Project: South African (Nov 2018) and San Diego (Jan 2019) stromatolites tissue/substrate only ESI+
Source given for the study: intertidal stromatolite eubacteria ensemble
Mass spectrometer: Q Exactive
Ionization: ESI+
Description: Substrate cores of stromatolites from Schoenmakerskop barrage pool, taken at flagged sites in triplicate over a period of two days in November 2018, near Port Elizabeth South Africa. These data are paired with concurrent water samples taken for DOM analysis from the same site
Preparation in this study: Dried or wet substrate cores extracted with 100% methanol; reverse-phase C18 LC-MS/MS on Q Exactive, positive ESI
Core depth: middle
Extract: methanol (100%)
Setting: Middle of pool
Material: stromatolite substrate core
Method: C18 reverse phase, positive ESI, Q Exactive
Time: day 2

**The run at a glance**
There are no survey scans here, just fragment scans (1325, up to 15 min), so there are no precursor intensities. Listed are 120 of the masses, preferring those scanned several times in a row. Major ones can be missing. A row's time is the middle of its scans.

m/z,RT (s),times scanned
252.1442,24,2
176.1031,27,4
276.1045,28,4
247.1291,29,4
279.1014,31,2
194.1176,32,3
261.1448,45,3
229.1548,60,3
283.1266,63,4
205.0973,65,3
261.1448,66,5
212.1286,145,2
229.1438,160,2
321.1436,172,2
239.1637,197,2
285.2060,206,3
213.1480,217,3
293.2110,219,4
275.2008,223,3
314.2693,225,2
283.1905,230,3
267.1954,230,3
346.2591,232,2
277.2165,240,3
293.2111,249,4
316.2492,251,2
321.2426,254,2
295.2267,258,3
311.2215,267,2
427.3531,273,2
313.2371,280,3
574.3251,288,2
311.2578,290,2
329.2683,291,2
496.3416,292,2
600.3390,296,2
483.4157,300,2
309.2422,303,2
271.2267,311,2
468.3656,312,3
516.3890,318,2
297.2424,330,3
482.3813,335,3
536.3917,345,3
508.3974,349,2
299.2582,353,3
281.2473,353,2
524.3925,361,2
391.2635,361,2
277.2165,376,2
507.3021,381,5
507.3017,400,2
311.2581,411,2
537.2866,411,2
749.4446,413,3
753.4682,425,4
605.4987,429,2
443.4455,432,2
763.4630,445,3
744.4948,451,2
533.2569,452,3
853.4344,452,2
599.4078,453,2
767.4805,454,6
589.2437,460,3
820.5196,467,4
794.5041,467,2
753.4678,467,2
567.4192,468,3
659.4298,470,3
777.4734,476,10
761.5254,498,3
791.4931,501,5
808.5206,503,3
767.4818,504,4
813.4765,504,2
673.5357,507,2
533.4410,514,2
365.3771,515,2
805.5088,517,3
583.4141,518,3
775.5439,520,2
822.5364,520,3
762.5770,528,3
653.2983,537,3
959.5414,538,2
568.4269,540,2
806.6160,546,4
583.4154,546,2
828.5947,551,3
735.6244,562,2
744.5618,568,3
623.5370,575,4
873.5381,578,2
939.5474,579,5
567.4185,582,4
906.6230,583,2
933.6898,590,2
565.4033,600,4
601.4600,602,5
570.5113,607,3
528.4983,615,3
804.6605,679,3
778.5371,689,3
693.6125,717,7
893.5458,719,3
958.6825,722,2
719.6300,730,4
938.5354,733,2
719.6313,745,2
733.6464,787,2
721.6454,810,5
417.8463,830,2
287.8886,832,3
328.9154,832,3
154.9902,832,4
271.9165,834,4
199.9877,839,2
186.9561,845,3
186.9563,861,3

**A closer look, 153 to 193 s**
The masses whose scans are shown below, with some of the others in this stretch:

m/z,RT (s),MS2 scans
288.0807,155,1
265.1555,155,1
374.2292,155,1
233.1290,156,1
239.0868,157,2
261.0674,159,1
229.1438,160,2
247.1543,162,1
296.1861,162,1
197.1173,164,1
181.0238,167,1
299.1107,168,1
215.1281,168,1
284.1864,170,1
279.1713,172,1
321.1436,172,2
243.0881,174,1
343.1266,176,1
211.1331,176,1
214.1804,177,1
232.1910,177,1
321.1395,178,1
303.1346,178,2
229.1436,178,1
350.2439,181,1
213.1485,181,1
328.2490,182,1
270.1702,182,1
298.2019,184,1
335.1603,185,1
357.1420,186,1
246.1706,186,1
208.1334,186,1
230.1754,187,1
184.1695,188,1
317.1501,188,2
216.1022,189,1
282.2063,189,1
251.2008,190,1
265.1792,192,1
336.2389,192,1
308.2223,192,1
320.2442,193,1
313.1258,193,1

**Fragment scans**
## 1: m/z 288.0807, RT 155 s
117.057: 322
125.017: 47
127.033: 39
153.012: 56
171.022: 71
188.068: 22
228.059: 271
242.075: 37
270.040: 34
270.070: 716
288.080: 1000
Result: C14H14N3O2S+; most likely C14H13N3O2S as [M+H]+. No structure assigned.
Peaks:
  m/z 288.080 C14H14N3O2S+ precursor
  m/z 270.070 C14H12N3OS+ (loss of H2O)
  m/z 242.075 C13H12N3S+ (loss of CH2O2)
  m/z 228.059 C12H10N3S+ (loss of C2H4O2)
  m/z 171.022 C6H7N2O2S+ (loss of C8H7N)
  m/z 153.012 C6H5N2OS+ (loss of C8H9NO)
  m/z 127.033 C5H7N2S+ (loss of C9H7NO2)
  m/z 125.017 C5H5N2S+ (loss of C9H9NO2)
  m/z 117.057 C8H7N+•

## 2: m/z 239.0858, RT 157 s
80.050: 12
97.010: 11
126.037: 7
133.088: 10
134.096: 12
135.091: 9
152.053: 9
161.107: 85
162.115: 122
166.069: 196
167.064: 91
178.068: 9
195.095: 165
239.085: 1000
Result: Ion formula C11H15N2O2S+; adduct and structure open.
Peaks:
  m/z 239.085 C11H15N2O2S+ precursor
  m/z 195.095 C10H15N2S+ (loss of CO2)
  m/z 178.068 C10H12NS+ (loss of CH3NO2)
  m/z 167.064 C8H11N2S+ (loss of C3H4O2)
  m/z 166.069 C9H12NS+ (loss of C2H3NO2)
  m/z 162.115 C10H14N2+•
  m/z 161.107 C10H13N2+ (loss of CH2O2S)
  m/z 152.053 C8H10NS+ (loss of C3H5NO2)
  m/z 135.091 C8H11N2+ (loss of C3H4O2S)
  m/z 134.096 C9H12N+ (loss of C2H3NO2S)
  m/z 97.010 C5H5S+ (loss of C6H10N2O2)
  m/z 80.050 C5H6N+ (loss of C6H9NO2S)

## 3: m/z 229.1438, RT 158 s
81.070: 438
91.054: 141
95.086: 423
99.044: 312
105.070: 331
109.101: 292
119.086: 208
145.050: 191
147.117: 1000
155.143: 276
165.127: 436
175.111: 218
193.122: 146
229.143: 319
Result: C12H21O4+; most likely C12H20O4 as [M+H]+. No structure assigned.
Peaks:
  m/z 229.143 C12H21O4+ precursor
  m/z 193.122 C12H17O2+ (loss of 2 H2O)
  m/z 175.111 C12H15O+ (loss of 3 H2O)
  m/z 165.127 C11H17O+ (loss of CH2O2 + H2O)
  m/z 155.143 C10H19O+ (loss of C2H2O3)
  m/z 147.117 C11H15+
  m/z 145.050 C6H9O4+ (loss of C6H12)
  m/z 119.086 C9H11+
  m/z 109.101 C8H13+ (loss of C4H8O4)
  m/z 105.070 C8H9+
  m/z 99.044 C5H7O2+ (loss of C7H14O2)
  m/z 95.086 C7H11+ (loss of C5H10O4)
  m/z 91.054 C7H7+
  m/z 81.070 C6H9+ (loss of C6H12O4)

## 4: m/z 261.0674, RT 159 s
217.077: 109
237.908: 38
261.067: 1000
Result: Ion formula C11H14N2NaO2S+; adduct and structure open. Another ion of the same compound would help confirm this.
Peaks:
  m/z 261.067 C11H14N2NaO2S+ precursor
  m/z 217.077 C10H14N2NaS+ (loss of CO2)

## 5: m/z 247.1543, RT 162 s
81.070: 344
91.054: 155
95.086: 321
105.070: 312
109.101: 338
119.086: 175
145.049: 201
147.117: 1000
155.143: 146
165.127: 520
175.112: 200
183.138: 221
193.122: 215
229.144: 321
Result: C12H23O5+; most likely C12H22O5 as [M+H]+. No structure assigned.
Peaks:
  m/z 229.144 C12H21O4+ (loss of H2O)
  m/z 193.122 C12H17O2+ (loss of 3 H2O)
  m/z 183.138 C11H19O2+ (loss of CH2O2 + H2O)
  m/z 175.112 C12H15O+
  m/z 165.127 C11H17O+
  m/z 155.143 C10H19O+ (loss of C2H4O4)
  m/z 147.117 C11H15+
  m/z 145.049 C6H9O4+ (loss of C6H14O)
  m/z 119.086 C9H11+
  m/z 109.101 C8H13+ (loss of C4H10O5)
  m/z 105.070 C8H9+
  m/z 95.086 C7H11+ (loss of C5H12O5)
  m/z 91.054 C7H7+
  m/z 81.070 C6H9+ (loss of C6H14O5)

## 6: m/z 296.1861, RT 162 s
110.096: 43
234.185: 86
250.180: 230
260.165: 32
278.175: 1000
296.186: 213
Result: Ion formula C16H26NO4+; adduct and structure open.
Structure candidates for C16H25NO4 [M+H]+, most likely first:
  CC(C)C1C(O)OC(=O)C1C1CCC2CN(C)C(=O)C21C, p=0.08
  CCCCCCCC1C(C(=O)O)=C(C)NC(C)=C1C(=O)O, p=0.06
  other, p=0.86
Peaks:
  m/z 296.186 C16H26NO4+ precursor
  m/z 278.175 C16H24NO3+ (loss of H2O)
  m/z 250.180 C15H24NO2+ (loss of CH2O2)
  m/z 234.185 C15H24NO+ (loss of CH2O3)
  m/z 110.096 C7H12N+ (loss of C9H14O4)

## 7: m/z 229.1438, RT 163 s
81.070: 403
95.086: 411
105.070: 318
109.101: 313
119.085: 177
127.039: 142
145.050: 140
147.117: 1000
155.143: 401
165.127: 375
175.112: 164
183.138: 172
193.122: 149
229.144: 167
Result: Comes out with scan 5, and the two masses fit one molecule, C12H22O5, as [M+H]+ there and [M+H-H2O]+ here. The ion is then C12H21O4+.
Peaks:
  m/z 229.144 C12H21O4+ precursor
  m/z 193.122 C12H17O2+ (loss of 2 H2O)
  m/z 183.138 C11H19O2+ (loss of CH2O2)
  m/z 175.112 C12H15O+ (loss of 3 H2O)
  m/z 165.127 C11H17O+ (loss of CH2O2 + H2O)
  m/z 155.143 C10H19O+ (loss of C2H2O3)
  m/z 147.117 C11H15+
  m/z 145.050 C6H9O4+ (loss of C6H12)
  m/z 127.039 C6H7O3+ (loss of C6H14O)
  m/z 119.085 C9H11+
  m/z 109.101 C8H13+ (loss of C4H8O4)
  m/z 105.070 C8H9+
  m/z 95.086 C7H11+ (loss of C5H10O4)
  m/z 81.070 C6H9+ (loss of C6H12O4)

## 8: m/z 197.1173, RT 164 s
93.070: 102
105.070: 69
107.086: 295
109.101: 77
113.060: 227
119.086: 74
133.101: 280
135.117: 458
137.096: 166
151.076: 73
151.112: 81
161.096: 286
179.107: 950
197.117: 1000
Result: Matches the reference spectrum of Loliolide. Formula C11H16O3, ion [M+H]+, structure C1C(O)CC(C)(C)C2=CC(=O)OC12C.
Peaks:
  m/z 197.117 C11H17O3+ precursor
  m/z 179.107 C11H15O2+ (loss of H2O)
  m/z 161.096 C11H13O+ (loss of 2 H2O)
  m/z 151.112 C10H15O+ (loss of CH2O2)
  m/z 151.076 C9H11O2+ (loss of C2H6O)
  m/z 137.096 C9H13O+ (loss of C2H4O2)
  m/z 135.117 C10H15+ (loss of CH2O3)
  m/z 133.101 C10H13+ (loss of CH2O2 + H2O)
  m/z 119.086 C9H11+ (loss of C2H6O3)
  m/z 113.060 C6H9O2+ (loss of C5H8O)
  m/z 109.101 C8H13+ (loss of C3H4O3)
  m/z 107.086 C8H11+ (loss of C3H6O3)
  m/z 105.070 C8H9+ (loss of C3H8O3)
  m/z 93.070 C7H9+ (loss of C4H8O3)

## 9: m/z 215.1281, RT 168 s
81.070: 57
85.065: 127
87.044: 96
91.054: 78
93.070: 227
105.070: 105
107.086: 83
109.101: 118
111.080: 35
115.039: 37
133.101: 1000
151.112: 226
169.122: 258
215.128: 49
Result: Tentatively the lipid FA 11:2;O2 (C11H18O4, [M+H]+).
Peaks:
  m/z 215.128 C11H19O4+ precursor
  m/z 169.122 C10H17O2+ (loss of CH2O2)
  m/z 151.112 C10H15O+ (loss of CH2O2 + H2O)
  m/z 133.101 C10H13+
  m/z 109.101 C8H13+ (loss of C3H6O4)
  m/z 107.086 C8H11+ (loss of C3H8O4)
  m/z 105.070 C8H9+
  m/z 93.070 C7H9+ (loss of C4H10O4)
  m/z 91.054 C7H7+
  m/z 87.044 C4H7O2+ (loss of C7H12O2)
  m/z 85.065 C5H9O+ (loss of C6H10O3)
  m/z 81.070 C6H9+ (loss of C5H10O4)

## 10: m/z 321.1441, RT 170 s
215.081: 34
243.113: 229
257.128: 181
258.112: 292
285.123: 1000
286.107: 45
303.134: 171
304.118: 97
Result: C16H21N2O5+; most likely C16H20N2O5 as [M+H]+. No structure assigned.
Peaks:
  m/z 304.118 C16H18NO5+ (loss of NH3)
  m/z 303.134 C16H19N2O4+ (loss of H2O)
  m/z 286.107 C16H16NO4+ (loss of H2O + NH3)
  m/z 285.123 C16H17N2O3+ (loss of 2 H2O)
  m/z 258.112 C15H16NO3+ (loss of CH5NO2)
  m/z 257.128 C15H17N2O2+ (loss of CH2O2 + H2O)
  m/z 243.113 C14H15N2O2+ (loss of C2H6O3)

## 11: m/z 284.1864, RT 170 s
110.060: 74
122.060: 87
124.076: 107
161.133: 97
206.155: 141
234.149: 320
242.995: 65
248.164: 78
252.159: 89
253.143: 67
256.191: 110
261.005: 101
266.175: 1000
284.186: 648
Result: Ion formula C15H26NO4+; adduct and structure open.
Peaks:
  m/z 284.186 C15H26NO4+ precursor
  m/z 266.175 C15H24NO3+ (loss of H2O)
  m/z 256.191 C14H26NO3+ (loss of CO)
  m/z 253.143 C14H21O4+ (loss of CH5N)
  m/z 252.159 C14H22NO3+ (loss of CH4O)
  m/z 248.164 C15H22NO2+ (loss of 2 H2O)
  m/z 234.149 C14H20NO2+
  m/z 206.155 C13H20NO+ (loss of C2H6O3)
  m/z 161.133 C12H17+ (loss of C3H9NO4)
  m/z 124.076 C7H10NO+ (loss of C8H16O3)
  m/z 122.060 C7H8NO+ (loss of C8H18O3)
  m/z 110.060 C6H8NO+ (loss of C9H18O3)

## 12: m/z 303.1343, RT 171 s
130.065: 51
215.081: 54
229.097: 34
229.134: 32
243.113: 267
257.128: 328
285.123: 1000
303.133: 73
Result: Ion formula C16H19N2O4+; adduct and structure open.
Peaks:
  m/z 303.133 C16H19N2O4+ precursor
  m/z 285.123 C16H17N2O3+ (loss of H2O)
  m/z 257.128 C15H17N2O2+ (loss of CH2O2)
  m/z 243.113 C14H15N2O2+ (loss of C2H4O2)
  m/z 215.081 C12H11N2O2+ (loss of C4H8O2)
  m/z 130.065 C9H8N+ (loss of C7H11NO4)

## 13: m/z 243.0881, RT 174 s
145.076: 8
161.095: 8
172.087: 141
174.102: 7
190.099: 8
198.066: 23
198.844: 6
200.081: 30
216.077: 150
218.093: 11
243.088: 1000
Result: Putatively lumichrome (C12H10N4O2, [M+H]+): Cc1cc2nc3nc(O)nc(O)c3nc2cc1C.
Peaks:
  m/z 243.088 C12H11N4O2+ precursor
  m/z 216.077 C11H10N3O2+ (loss of HCN)
  m/z 200.081 C11H10N3O+ (loss of HNCO)
  m/z 198.066 C11H8N3O+ (loss of CH3NO)
  m/z 172.087 C10H10N3+ (loss of C2HNO2)

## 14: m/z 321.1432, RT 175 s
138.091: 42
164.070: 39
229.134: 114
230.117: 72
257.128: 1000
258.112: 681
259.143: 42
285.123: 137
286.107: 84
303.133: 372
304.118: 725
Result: Ion formula C16H21N2O5+; adduct and structure open.
Peaks:
  m/z 304.118 C16H18NO5+ (loss of NH3)
  m/z 303.133 C16H19N2O4+ (loss of H2O)
  m/z 286.107 C16H16NO4+ (loss of H2O + NH3)
  m/z 285.123 C16H17N2O3+ (loss of 2 H2O)
  m/z 259.143 C15H19N2O2+ (loss of CH2O3)
  m/z 258.112 C15H16NO3+ (loss of CH5NO2)
  m/z 257.128 C15H17N2O2+ (loss of CH2O2 + H2O)
  m/z 230.117 C14H16NO2+ (loss of C2H5NO3)
  m/z 229.134 C14H17N2O+ (loss of C2H4O4)
  m/z 138.091 C8H12NO+ (loss of C8H9NO4)

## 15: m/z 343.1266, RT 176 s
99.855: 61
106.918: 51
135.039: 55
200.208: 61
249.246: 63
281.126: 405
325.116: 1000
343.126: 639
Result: Elutes with scan 10, and the two masses fit one molecule, C16H20N2O5, as [M+H]+ there and [M+Na]+ here. So this ion is probably C16H20N2NaO5+.
Peaks:
  m/z 343.126 C16H20N2NaO5+ precursor
  m/z 325.116 C16H18N2NaO4+ (loss of H2O)
  m/z 281.126 C15H18N2NaO2+ (loss of CH2O3)
  m/z 135.039 C3H7N2O4+

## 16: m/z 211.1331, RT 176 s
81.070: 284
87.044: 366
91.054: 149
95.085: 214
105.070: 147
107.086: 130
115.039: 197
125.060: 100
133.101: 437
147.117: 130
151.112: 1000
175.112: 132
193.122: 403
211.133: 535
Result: Likely Jasmonic acid, CCC=CCC1C(=O)CCC1CC(=O)O (C12H18O3, [M+H]+).
Structure candidates for C12H18O3 [M+H]+, most likely first:
  Jasmonic acid, CCC=CCC1C(=O)CCC1CC(=O)O, p=0.79
  other, p=0.21
Peaks:
  m/z 211.133 C12H19O3+ precursor
  m/z 193.122 C12H17O2+ (loss of H2O)
  m/z 175.112 C12H15O+ (loss of 2 H2O)
  m/z 151.112 C10H15O+ (piece *C1CCC(=O)C1CC=CCC)
  m/z 147.117 C11H15+ (loss of CH2O2 + H2O)
  m/z 133.101 C10H13+ (loss of C2H6O3)
  m/z 125.060 C7H9O2+ (loss of C5H10O)
  m/z 115.039 C5H7O3+ (loss of C7H12)
  m/z 107.086 C8H11+ (loss of C4H8O3)
  m/z 105.070 C8H9+ (loss of C4H10O3)
  m/z 95.085 C7H11+ (loss of C5H8O3)
  m/z 91.054 C7H7+ (loss of C5H12O3)
  m/z 87.044 C4H7O2+ (loss of C8H12O)
  m/z 81.070 C6H9+ (loss of C6H10O3)

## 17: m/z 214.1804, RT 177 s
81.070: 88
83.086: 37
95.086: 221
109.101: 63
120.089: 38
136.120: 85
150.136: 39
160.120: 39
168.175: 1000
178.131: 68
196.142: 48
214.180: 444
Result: C12H24NO2+; most likely C12H23NO2 as [M+H]+. No structure assigned.
Structure candidates for C12H23NO2 [M+H]+, most likely first:
  C=CCCCCCCCCC(N)C(=O)O (in silico), p=0.12
  6-hexylpiperidine-2-carboxylic acid, CCCCCCC1CCCC(C(=O)O)N1, p=0.09
  5-heptylpyrrolidine-2-carboxylic acid, CCCCCCCC1CCC(C(=O)O)N1, p=0.05
  other, p=0.74
Peaks:
  m/z 214.180 C12H24NO2+ precursor
  m/z 168.175 C11H22N+ (loss of CH2O2)
  m/z 109.101 C8H13+ (loss of C4H11NO2)
  m/z 95.086 C7H11+ (loss of C5H13NO2)
  m/z 81.070 C6H9+ (loss of C6H15NO2)

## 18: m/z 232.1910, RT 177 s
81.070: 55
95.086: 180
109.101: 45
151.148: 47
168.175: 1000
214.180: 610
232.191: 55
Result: C12H26NO3+; most likely C12H25NO3 as [M+H]+. No structure assigned.
Peaks:
  m/z 232.191 C12H26NO3+ precursor
  m/z 214.180 C12H24NO2+ (loss of H2O)
  m/z 168.175 C11H22N+ (loss of CH2O2 + H2O)
  m/z 151.148 C11H19+
  m/z 109.101 C8H13+
  m/z 95.086 C7H11+
  m/z 81.070 C6H9+

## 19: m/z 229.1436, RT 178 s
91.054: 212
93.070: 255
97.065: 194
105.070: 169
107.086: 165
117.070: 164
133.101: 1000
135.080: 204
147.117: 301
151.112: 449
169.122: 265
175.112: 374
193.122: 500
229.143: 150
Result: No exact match. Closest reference: 12-hydroxyjasmonic acid, O=C(O)CC1CCC(=O)C1CC=CCCO ([M+H]+ 227.1278), shifted by +2.0157 (+H2). Likely C12H20O4, observed as [M+H]+. Treat the relationship as a lead only.
Peaks:
  m/z 229.143 C12H21O4+ precursor
  m/z 193.122 C12H17O2+ (loss of 2 H2O)
  m/z 175.112 C12H15O+ (loss of 3 H2O)
  m/z 169.122 C10H17O2+ (loss of C2H4O2)
  m/z 151.112 C10H15O+ (loss of C2H6O3)
  m/z 147.117 C11H15+
  m/z 133.101 C10H13+
  m/z 117.070 C9H9+
  m/z 107.086 C8H11+ (loss of C4H10O4)
  m/z 105.070 C8H9+
  m/z 97.065 C6H9O+ (loss of C6H12O3)
  m/z 93.070 C7H9+ (loss of C5H12O4)
  m/z 91.054 C7H7+

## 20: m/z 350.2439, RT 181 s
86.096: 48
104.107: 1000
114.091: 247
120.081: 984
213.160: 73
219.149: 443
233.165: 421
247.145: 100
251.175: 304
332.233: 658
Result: C19H32N3O3+; most likely C19H31N3O3 as [M+H]+. No structure assigned.
Structure candidates for C19H31N3O3 [M+H]+, most likely first:
  CC(C)C(CO)NC(=O)C(Cc1ccccc1)NC(=O)C(N)C(C)C (in silico), p=0.12
  other, p=0.88
Peaks:
  m/z 332.233 C19H30N3O2+ (loss of H2O)
  m/z 251.175 C14H23N2O2+ (loss of C5H9NO)
  m/z 247.145 C14H19N2O2+ (loss of C5H13NO)
  m/z 233.165 C14H21N2O+ (loss of C5H11NO2)
  m/z 219.149 C13H19N2O+ (loss of C6H13NO2)
  m/z 213.160 C11H21N2O2+ (loss of C8H11NO)
  m/z 120.081 C8H10N+
  m/z 114.091 C6H12NO+
  m/z 104.107 C5H14NO+
  m/z 86.096 C5H12N+

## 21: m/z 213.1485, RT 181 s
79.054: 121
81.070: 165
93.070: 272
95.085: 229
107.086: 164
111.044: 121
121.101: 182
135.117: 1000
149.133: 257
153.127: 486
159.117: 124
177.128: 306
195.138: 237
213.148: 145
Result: C12H21O3+; most likely C12H20O3 as [M+H]+. No structure assigned.
Structure candidates for C12H20O3 [M+H]+, most likely first:
  Dihydrojasmonic Acid, CCCCCC1C(=O)CCC1CC(=O)O, p=0.47
  other, p=0.53
Peaks:
  m/z 213.148 C12H21O3+ precursor
  m/z 195.138 C12H19O2+ (loss of H2O)
  m/z 177.128 C12H17O+ (loss of 2 H2O)
  m/z 159.117 C12H15+ (loss of 3 H2O)
  m/z 153.127 C10H17O+ (loss of C2H4O2)
  m/z 149.133 C11H17+ (loss of CH2O2 + H2O)
  m/z 135.117 C10H15+ (loss of C2H6O3)
  m/z 121.101 C9H13+ (loss of C3H8O3)
  m/z 111.044 C6H7O2+ (loss of C6H14O)
  m/z 107.086 C8H11+ (loss of C4H10O3)
  m/z 95.085 C7H11+ (loss of C5H10O3)
  m/z 93.070 C7H9+ (loss of C5H12O3)
  m/z 81.070 C6H9+ (loss of C6H12O3)
  m/z 79.054 C6H7+ (loss of C6H14O3)

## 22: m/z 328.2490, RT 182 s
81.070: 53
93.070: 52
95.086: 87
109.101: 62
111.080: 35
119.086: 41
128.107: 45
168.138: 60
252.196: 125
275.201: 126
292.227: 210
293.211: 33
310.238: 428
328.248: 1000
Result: Ion formula C18H34NO4+; adduct and structure open.
Peaks:
  m/z 328.248 C18H34NO4+ precursor
  m/z 310.238 C18H32NO3+ (loss of H2O)
  m/z 293.211 C18H29O3+ (loss of H2O + NH3)
  m/z 292.227 C18H30NO2+ (loss of 2 H2O)
  m/z 275.201 C18H27O2+ (loss of 2 H2O + NH3)
  m/z 252.196 C15H26NO2+ (loss of C3H8O2)
  m/z 168.138 C10H18NO+ (loss of C8H16O3)
  m/z 128.107 C7H14NO+
  m/z 119.086 C9H11+
  m/z 111.080 C7H11O+
  m/z 109.101 C8H13+
  m/z 95.086 C7H11+
  m/z 93.070 C7H9+
  m/z 81.070 C6H9+

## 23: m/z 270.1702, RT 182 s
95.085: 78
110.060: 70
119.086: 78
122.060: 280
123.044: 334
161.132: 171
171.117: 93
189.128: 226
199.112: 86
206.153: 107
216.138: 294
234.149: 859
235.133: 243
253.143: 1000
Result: C14H24NO4+; most likely C14H23NO4 as [M+H]+. No structure assigned.
Peaks:
  m/z 253.143 C14H21O4+ (loss of NH3)
  m/z 235.133 C14H19O3+ (loss of H2O + NH3)
  m/z 234.149 C14H20NO2+ (loss of 2 H2O)
  m/z 216.138 C14H18NO+ (loss of 3 H2O)
  m/z 206.153 C13H20NO+ (loss of CH2O2 + H2O)
  m/z 199.112 C14H15O+
  m/z 189.128 C13H17O+
  m/z 171.117 C13H15+
  m/z 161.132 C12H17+ (loss of C2H7NO4)
  m/z 123.044 C7H7O2+ (loss of C7H17NO2)
  m/z 122.060 C7H8NO+ (loss of C7H16O3)
  m/z 119.086 C9H11+ (loss of C5H13NO4)
  m/z 110.060 C6H8NO+ (loss of C8H16O3)
  m/z 95.085 C7H11+ (loss of C7H13NO4)

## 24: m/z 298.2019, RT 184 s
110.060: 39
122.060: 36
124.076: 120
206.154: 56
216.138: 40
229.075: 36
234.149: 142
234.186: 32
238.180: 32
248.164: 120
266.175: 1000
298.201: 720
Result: C16H28NO4+; most likely C16H27NO4 as [M+H]+. No structure assigned.
Peaks:
  m/z 298.201 C16H28NO4+ precursor
  m/z 266.175 C15H24NO3+ (loss of CH4O)
  m/z 248.164 C15H22NO2+
  m/z 234.149 C14H20NO2+
  m/z 216.138 C14H18NO+
  m/z 206.154 C13H20NO+ (loss of C3H8O3)
  m/z 124.076 C7H10NO+ (loss of C9H18O3)

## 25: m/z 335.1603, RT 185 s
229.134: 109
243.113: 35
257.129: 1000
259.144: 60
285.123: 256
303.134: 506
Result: C17H23N2O5+; most likely C17H22N2O5 as [M+H]+. No structure assigned.
Peaks:
  m/z 303.134 C16H19N2O4+ (loss of CH4O)
  m/z 285.123 C16H17N2O3+
  m/z 259.144 C15H19N2O2+ (loss of C2H4O3)
  m/z 257.129 C15H17N2O2+ (loss of C2H6O3)
  m/z 229.134 C14H17N2O+ (loss of C3H6O4)

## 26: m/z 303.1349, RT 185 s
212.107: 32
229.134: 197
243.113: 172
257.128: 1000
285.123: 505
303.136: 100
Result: Ion formula C16H19N2O4+; adduct and structure open.
Peaks:
  m/z 303.136 C16H19N2O4+ precursor
  m/z 285.123 C16H17N2O3+ (loss of H2O)
  m/z 257.128 C15H17N2O2+ (loss of CH2O2)
  m/z 243.113 C14H15N2O2+ (loss of C2H4O2)
  m/z 229.134 C14H17N2O+ (loss of C2H2O3)

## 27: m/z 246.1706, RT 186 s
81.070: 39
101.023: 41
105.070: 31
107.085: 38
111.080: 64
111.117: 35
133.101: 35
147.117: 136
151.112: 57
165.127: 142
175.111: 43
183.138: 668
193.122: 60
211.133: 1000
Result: C12H24NO4+; most likely C12H20O4 as [M+NH4]+. No structure assigned.
Peaks:
  m/z 211.133 C12H19O3+ (loss of H2O + NH3)
  m/z 193.122 C12H17O2+ (loss of 2 H2O + NH3)
  m/z 183.138 C11H19O2+ (loss of CH5NO2)
  m/z 175.111 C12H15O+
  m/z 165.127 C11H17O+
  m/z 151.112 C10H15O+
  m/z 147.117 C11H15+
  m/z 111.080 C7H11O+ (loss of C5H13NO3)
  m/z 101.023 C4H5O3+ (loss of C8H19NO)

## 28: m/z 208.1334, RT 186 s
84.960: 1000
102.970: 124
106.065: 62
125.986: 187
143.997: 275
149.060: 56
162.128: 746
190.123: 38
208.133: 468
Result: Tentative composition C12H18NO2+. This spectrum alone may not be enough to confirm it. Much of the strong signal is not assigned to this ion.

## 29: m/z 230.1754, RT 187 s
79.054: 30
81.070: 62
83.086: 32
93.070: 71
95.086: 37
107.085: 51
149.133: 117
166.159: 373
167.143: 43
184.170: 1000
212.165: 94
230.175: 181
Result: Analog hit: a known compound | CC(O)CNC1(C(=O)O)CCCC1 | [M+H]+ | delta +42.0470 | +C3H6. Ion C12H24NO3+, neutral C12H23NO3. The scaffold is a hypothesis.
Peaks:
  m/z 230.175 C12H24NO3+ precursor
  m/z 212.165 C12H22NO2+ (loss of H2O)
  m/z 184.170 C11H22NO+ (loss of CH2O2)
  m/z 167.143 C11H19O+ (loss of CH5NO2)
  m/z 166.159 C11H20N+ (loss of CH2O2 + H2O)

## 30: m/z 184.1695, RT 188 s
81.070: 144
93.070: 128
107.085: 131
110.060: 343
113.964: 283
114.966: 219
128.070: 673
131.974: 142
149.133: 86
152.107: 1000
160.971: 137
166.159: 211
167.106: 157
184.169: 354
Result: Ion formula C11H22NO+; adduct and structure open. Much of the strong signal is not assigned to this ion.

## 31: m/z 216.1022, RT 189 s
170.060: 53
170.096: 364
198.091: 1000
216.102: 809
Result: C13H14NO2+; most likely C13H13NO2 as [M+H]+. No structure assigned.
Peaks:
  m/z 216.102 C13H14NO2+ precursor
  m/z 198.091 C13H12NO+ (loss of H2O)
  m/z 170.096 C12H12N+ (loss of CH2O2)
  m/z 170.060 C11H8NO+ (loss of C2H6O)

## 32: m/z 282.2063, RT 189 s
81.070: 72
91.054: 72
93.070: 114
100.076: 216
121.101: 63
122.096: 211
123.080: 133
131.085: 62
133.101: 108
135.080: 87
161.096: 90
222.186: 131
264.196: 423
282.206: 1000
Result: Ion formula C16H28NO3+; adduct and structure open.
Peaks:
  m/z 282.206 C16H28NO3+ precursor
  m/z 264.196 C16H26NO2+ (loss of H2O)
  m/z 222.186 C14H24NO+ (loss of C2H4O2)
  m/z 135.080 C9H11O+ (loss of C7H17NO2)
  m/z 133.101 C10H13+ (loss of C6H15NO3)
  m/z 131.085 C10H11+
  m/z 123.080 C8H11O+ (loss of C8H17NO2)
  m/z 122.096 C8H12N+ (loss of C8H16O3)
  m/z 121.101 C9H13+ (loss of C7H15NO3)
  m/z 100.076 C5H10NO+ (loss of C11H18O2)
  m/z 93.070 C7H9+ (loss of C9H19NO3)
  m/z 91.054 C7H7+ (loss of C9H21NO3)
  m/z 81.070 C6H9+

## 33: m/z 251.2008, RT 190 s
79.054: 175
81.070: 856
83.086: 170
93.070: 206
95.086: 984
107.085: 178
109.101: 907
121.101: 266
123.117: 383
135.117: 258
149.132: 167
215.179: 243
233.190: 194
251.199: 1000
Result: Ion formula C16H27O2+; adduct and structure open.
Peaks:
  m/z 251.199 C16H27O2+ precursor
  m/z 233.190 C16H25O+ (loss of H2O)
  m/z 215.179 C16H23+ (loss of 2 H2O)
  m/z 149.132 C11H17+ (loss of C5H10O2)
  m/z 135.117 C10H15+ (loss of C6H12O2)
  m/z 123.117 C9H15+ (loss of C7H12O2)
  m/z 121.101 C9H13+ (loss of C7H14O2)
  m/z 109.101 C8H13+ (loss of C8H14O2)
  m/z 107.085 C8H11+ (loss of C8H16O2)
  m/z 95.086 C7H11+ (loss of C9H16O2)
  m/z 93.070 C7H9+ (loss of C9H18O2)
  m/z 83.086 C6H11+ (loss of C10H16O2)
  m/z 81.070 C6H9+ (loss of C10H18O2)
  m/z 79.054 C6H7+ (loss of C10H20O2)

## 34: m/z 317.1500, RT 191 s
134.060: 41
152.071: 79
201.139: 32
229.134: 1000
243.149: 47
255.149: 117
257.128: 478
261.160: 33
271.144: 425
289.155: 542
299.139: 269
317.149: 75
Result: Elutes with scan 25, and the two masses fit one molecule, C17H22N2O5, as [M+H]+ there and [M+H-H2O]+ here. So this ion is probably C17H21N2O4+.
Structure candidates for C17H20N2O4 [M+H]+, most likely first:
  CCC1=C(C)C(=O)NC1=Cc1[nH]c(C=O)c(CCC(=O)O)c1C (in silico), p=0.11
  CCC1=C(C)C(=Cc2[nH]c(C=O)c(CCC(=O)O)c2C)NC1=O (in silico), p=0.05
  other, p=0.84
Peaks:
  m/z 317.149 C17H21N2O4+ precursor
  m/z 299.139 C17H19N2O3+ (loss of H2O)
  m/z 289.155 C16H21N2O3+ (loss of CO)
  m/z 271.144 C16H19N2O2+ (loss of CH2O2)
  m/z 257.128 C15H17N2O2+ (loss of C2H4O2)
  m/z 255.149 C16H19N2O+ (loss of CH2O3)
  m/z 243.149 C15H19N2O+ (loss of C2H2O3)
  m/z 229.134 C14H17N2O+ (loss of C3H4O3)
  m/z 152.071 C8H10NO2+ (loss of C9H11NO2)
  m/z 134.060 C8H8NO+ (loss of C9H13NO3)

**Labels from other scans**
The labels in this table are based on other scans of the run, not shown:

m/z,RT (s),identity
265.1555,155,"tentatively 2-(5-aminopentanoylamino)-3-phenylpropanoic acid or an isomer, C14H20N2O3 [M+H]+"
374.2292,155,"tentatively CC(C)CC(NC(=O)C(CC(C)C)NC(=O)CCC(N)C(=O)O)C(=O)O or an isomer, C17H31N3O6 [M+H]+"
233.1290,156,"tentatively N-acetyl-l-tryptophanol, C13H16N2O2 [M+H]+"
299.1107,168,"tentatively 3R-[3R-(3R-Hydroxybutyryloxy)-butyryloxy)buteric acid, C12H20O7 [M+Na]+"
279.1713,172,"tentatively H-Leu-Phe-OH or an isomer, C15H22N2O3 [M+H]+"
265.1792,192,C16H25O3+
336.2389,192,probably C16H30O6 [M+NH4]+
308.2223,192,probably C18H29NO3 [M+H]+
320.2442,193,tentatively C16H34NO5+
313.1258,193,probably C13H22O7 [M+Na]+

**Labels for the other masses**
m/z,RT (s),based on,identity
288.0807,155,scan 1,probably C14H13N3O2S [M+H]+
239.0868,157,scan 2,C11H15N2O2S+
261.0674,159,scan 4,probably C11H14N2NaO2S+
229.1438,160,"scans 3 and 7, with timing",probably [M+H-H2O]+ of the molecule that gives 247.1543 (C12H22O5)
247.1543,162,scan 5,probably C12H22O5 [M+H]+
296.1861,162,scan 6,C16H26NO4+
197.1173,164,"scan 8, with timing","putatively Loliolide, C11H16O3 [M+H]+, though it may just be [M+H-H2O]+ of the molecule that gives 215.1281 (tentatively FA 11:2;O2)"
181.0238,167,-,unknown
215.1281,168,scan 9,"tentatively FA 11:2;O2, C11H18O4 [M+H]+"
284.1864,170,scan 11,C15H26NO4+
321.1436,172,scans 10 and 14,probably C16H20N2O5 [M+H]+
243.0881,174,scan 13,"putatively lumichrome, C12H10N4O2 [M+H]+"
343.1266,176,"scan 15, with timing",probably [M+Na]+ of the molecule that gives 321.1436 (C16H20N2O5)
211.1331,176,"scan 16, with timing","likely Jasmonic acid, C12H18O3 [M+H]+, though it may just be [M+H-H2O]+ of the molecule that gives 229.1436 (C12H20O4)"
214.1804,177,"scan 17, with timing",probably [M+H-H2O]+ of the molecule that gives 232.1910 (C12H25NO3)
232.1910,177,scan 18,probably C12H25NO3 [M+H]+
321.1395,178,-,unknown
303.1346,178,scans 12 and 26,C16H19N2O4+
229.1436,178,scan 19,probably C12H20O4 [M+H]+
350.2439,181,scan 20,probably C19H31N3O3 [M+H]+
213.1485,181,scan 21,probably C12H20O3 [M+H]+
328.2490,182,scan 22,C18H34NO4+
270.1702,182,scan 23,probably C14H23NO4 [M+H]+
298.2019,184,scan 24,probably C16H27NO4 [M+H]+
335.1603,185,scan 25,probably C17H22N2O5 [M+H]+
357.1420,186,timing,probably [M+Na]+ of the molecule that gives 335.1603 (C17H22N2O5)
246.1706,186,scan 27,probably C12H20O4 [M+NH4]+
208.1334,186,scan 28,tentatively C12H18NO2+ (the spectrum may be mixed)
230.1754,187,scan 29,probably C12H23NO3 [M+H]+
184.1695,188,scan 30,probably C11H22NO+ (the spectrum may be mixed)
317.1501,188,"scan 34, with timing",probably [M+H-H2O]+ of the molecule that gives 335.1603 (C17H22N2O5)
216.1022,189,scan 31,probably C13H13NO2 [M+H]+
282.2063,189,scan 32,C16H28NO3+
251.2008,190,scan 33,C16H27O2+

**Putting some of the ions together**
- At 162 s, 2 masses probably come from one molecule, C12H22O5: 247.1543 [M+H]+ and 229.1438 [M+H-H2O]+.
- At 172 s, 2 masses probably come from one molecule, C16H20N2O5: 321.1436 [M+H]+ and 343.1266 [M+Na]+.
- At 177 s, 2 masses probably come from one molecule, C12H25NO3: 232.1910 [M+H]+ and 214.1804 [M+H-H2O]+.
- At 185 s, 3 masses probably come from one molecule, C17H22N2O5: 335.1603 [M+H]+, 357.1420 [M+Na]+ and 317.1501 [M+H-H2O]+.